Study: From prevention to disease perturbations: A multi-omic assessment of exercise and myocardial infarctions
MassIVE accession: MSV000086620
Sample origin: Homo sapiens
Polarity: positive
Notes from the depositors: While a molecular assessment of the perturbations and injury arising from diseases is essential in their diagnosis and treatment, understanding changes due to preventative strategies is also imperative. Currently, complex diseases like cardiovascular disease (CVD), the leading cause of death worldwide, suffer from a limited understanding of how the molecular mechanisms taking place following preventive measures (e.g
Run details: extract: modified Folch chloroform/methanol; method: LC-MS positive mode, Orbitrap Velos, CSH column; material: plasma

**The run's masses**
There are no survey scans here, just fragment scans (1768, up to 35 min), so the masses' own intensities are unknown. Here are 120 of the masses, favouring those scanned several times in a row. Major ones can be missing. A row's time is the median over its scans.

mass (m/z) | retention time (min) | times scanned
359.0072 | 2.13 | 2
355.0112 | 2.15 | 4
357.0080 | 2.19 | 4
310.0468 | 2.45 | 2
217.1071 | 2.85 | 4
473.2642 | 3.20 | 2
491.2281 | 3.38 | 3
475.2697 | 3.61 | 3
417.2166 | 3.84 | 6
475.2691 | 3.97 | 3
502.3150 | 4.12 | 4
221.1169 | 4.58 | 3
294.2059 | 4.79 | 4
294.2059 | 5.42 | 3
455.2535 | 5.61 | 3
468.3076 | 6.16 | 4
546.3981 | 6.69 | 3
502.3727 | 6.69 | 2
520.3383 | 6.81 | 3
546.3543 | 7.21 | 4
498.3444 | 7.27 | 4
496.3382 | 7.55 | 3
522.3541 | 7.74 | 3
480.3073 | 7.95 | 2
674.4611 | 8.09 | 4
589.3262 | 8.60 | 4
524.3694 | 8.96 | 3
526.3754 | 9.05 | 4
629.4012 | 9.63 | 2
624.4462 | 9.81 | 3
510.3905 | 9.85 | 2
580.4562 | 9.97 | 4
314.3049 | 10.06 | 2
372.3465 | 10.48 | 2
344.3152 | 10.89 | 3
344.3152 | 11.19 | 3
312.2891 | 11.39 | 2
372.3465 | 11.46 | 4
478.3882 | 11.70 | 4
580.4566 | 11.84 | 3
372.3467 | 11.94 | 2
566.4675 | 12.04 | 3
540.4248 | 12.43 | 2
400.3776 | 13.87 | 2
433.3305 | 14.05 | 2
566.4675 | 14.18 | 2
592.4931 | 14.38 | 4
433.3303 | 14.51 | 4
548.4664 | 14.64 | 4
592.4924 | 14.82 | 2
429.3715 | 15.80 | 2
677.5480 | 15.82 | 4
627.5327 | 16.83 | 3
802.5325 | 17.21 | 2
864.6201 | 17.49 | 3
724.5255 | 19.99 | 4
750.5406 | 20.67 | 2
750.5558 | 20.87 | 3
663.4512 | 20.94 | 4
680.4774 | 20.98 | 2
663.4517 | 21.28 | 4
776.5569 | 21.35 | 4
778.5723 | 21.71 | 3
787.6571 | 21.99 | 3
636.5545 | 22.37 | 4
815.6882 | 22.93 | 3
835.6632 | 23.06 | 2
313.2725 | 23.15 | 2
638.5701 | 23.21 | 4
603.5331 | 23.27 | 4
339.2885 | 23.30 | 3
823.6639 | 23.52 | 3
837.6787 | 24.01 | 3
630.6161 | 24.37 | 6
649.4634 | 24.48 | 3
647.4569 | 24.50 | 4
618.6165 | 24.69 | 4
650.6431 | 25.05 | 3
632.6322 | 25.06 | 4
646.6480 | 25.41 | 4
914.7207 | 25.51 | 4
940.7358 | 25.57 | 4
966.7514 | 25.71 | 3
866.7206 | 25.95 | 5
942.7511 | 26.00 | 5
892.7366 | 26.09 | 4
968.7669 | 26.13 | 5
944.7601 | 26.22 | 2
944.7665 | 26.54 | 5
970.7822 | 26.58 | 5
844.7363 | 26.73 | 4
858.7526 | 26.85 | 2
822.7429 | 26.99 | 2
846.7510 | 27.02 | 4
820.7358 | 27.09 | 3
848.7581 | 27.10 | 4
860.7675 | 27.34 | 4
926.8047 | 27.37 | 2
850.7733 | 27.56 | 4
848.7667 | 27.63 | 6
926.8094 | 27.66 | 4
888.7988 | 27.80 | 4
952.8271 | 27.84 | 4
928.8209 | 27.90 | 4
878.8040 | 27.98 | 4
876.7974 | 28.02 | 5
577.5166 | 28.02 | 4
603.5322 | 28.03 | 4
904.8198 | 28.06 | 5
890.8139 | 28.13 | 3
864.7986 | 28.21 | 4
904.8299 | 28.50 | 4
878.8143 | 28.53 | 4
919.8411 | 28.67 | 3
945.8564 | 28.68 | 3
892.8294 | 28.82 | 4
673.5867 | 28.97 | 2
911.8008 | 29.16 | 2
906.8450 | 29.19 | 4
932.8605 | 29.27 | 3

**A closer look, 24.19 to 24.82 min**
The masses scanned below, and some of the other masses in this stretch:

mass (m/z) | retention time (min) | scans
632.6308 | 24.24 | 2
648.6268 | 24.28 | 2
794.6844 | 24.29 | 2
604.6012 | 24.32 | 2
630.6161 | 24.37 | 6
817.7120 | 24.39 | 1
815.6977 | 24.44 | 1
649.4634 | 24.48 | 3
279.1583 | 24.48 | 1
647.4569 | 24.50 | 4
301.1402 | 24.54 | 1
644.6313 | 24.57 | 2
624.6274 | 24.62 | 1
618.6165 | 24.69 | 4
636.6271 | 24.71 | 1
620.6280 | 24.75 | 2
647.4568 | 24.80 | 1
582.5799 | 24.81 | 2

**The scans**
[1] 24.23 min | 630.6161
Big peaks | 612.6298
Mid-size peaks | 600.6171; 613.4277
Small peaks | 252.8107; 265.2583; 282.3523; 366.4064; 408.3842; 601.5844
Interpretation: Composition C42H80NO2+; not identified further. A better scan would help confirm this. Some main peaks are unassigned, so the spectrum may be mixed.

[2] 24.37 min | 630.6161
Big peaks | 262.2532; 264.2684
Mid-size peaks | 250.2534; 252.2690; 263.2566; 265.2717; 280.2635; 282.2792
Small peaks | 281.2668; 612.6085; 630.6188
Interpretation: Fragments are those of a ceramide. Mass fits Cer 42:2;O2, C42H81NO3, as [M+H-H2O]+.
Peaks: 250.2534 C17H32N+; 252.2690 C17H34N+; 262.2532 C18H32N+; 264.2684 C18H34N+; 280.2635 C18H34NO+; 282.2792 C18H36NO+; 612.6085 C42H78NO+ (H2O lost); 630.6188 C42H80NO2+ (precursor)

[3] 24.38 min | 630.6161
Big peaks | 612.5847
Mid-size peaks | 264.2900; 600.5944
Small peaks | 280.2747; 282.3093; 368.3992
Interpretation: A weak lead: Cer 42:2;O2, C42H81NO3, [M+H-H2O]+. A better scan would help confirm this.
Peaks: 612.5847 C42H76O2+•

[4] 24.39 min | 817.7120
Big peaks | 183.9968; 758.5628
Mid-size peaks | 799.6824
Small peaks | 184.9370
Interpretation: Tentative composition C47H98N2O6P+. A better scan would help confirm this. Some main peaks are unassigned, so the spectrum may be mixed.

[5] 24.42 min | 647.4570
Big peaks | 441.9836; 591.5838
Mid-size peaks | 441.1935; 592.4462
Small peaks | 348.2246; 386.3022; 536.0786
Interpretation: Composition C42H64O3P+; not identified further. A better scan would help confirm this. Some main peaks are unassigned, so the spectrum may be mixed.

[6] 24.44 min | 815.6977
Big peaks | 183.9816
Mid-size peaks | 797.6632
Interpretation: Tentative composition C47H96N2O6P+. A better scan would help confirm this. Some main peaks are unassigned, so the spectrum may be mixed.

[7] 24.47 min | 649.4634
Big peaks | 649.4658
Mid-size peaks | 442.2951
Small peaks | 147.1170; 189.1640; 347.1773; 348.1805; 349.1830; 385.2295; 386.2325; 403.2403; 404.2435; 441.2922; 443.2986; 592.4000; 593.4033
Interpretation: Tentative composition C42H64O3P+. The selected precursor is its M+2 isotope peak.

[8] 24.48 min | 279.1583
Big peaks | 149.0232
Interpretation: C16H23O4+; most likely C16H22O4 as [M+H]+. No structure assigned. Class: Benzene and substituted derivatives. A better scan would help confirm this.
Peaks: 149.0232 C8H5O3+ (C8H18O lost)
Chance of each structure for C16H22O4 [M+H]+: Dibutyl phthalate, CCCCOC(=O)c1ccccc1C(=O)OCCCC: 25%; Diisobutyl phthalate, CC(C)COC(=O)c1ccccc1C(=O)OCC(C)C: 7%; Octyl hydrogen phthalate, CCCCCCCCOC(=O)c1ccccc1C(=O)O: 5%; not listed: 63%

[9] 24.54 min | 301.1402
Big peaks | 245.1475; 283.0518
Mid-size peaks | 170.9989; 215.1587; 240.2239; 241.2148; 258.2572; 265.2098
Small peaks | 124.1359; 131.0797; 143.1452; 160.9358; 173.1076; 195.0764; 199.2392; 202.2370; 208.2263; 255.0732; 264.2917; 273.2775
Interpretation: Tentative composition C16H22NaO4+. A better scan would help confirm this.

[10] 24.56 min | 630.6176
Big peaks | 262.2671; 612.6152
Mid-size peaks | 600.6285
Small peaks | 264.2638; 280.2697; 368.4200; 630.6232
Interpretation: Tentative composition C42H80NO2+. A better scan would help confirm this.

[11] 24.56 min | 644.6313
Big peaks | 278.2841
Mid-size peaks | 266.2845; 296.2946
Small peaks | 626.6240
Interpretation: Composition C43H82NO2+; not identified further. Class: Sphingolipids.
Peaks: 266.2845 C18H36N+; 278.2841 C19H36N+; 296.2946 C19H38NO+

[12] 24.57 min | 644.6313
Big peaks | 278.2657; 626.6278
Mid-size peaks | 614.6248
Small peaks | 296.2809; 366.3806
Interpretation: Composition C43H82NO2+; not identified further. A better scan would help confirm this.

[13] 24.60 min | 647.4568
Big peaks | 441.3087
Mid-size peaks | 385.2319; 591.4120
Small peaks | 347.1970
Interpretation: Composition C42H64O3P+; not identified further. A better scan would help confirm this.

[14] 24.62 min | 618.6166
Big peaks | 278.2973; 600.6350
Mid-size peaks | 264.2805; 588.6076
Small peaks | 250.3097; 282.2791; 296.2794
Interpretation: Tentative composition C41H80NO2+. A better scan would help confirm this. Some main peaks are unassigned, so the spectrum may be mixed.

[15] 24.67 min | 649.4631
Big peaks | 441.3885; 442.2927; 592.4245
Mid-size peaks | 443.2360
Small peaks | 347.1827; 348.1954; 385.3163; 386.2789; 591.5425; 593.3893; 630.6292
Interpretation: Tentative composition C42H64O3P+. The selected precursor is its M+2 isotope peak.

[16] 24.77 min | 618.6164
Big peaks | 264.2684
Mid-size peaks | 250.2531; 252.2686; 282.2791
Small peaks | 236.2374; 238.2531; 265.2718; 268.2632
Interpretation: ceramide; Cer 41:1;O2; C41H81NO3; [M+H-H2O]+.
Peaks: 236.2374 C16H30N+; 250.2531 C17H32N+; 252.2686 C17H34N+; 264.2684 C18H34N+; 268.2632 C17H34NO+; 282.2791 C18H36NO+

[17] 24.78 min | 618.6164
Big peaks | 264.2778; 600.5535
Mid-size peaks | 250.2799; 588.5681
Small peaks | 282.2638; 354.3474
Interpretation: Composition C41H80NO2+; not identified further. A better scan would help confirm this. Some main peaks are unassigned, so the spectrum may be mixed.

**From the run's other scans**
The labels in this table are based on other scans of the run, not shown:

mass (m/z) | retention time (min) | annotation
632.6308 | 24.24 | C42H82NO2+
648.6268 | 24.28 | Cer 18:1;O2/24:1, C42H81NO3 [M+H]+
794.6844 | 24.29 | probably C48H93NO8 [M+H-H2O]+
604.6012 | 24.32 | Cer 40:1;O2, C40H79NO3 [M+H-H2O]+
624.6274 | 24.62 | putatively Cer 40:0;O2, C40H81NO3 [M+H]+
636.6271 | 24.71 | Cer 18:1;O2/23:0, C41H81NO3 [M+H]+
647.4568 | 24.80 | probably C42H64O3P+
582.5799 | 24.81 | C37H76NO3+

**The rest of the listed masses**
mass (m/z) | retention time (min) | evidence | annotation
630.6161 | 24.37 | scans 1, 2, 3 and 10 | Cer 42:2;O2, C42H81NO3 [M+H-H2O]+
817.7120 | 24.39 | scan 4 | tentatively C47H98N2O6P+ (the spectrum may be mixed)
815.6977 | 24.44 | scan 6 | tentatively C47H96N2O6P+ (the spectrum may be mixed)
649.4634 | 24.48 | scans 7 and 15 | perhaps an isotope peak of C42H64O3P+
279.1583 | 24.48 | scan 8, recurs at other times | probably C16H22O4 [M+H]+ (perhaps background, or a peak's tail)
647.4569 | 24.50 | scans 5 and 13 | probably C42H64O3P+ (the spectrum may be mixed)
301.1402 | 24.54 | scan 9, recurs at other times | tentatively C16H22NaO4+ (perhaps background, or a peak's tail)
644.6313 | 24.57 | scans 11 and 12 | C43H82NO2+
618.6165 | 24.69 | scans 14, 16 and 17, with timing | probably [M+H-H2O]+ of the molecule that gives 636.6271 (Cer 18:1;O2/23:0)
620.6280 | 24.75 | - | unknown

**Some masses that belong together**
- At 24.71 min, 2 masses probably come from one molecule, Cer 18:1;O2/23:0 (C41H81NO3): 636.6271 [M+H]+ and 618.6165 [M+H-H2O]+.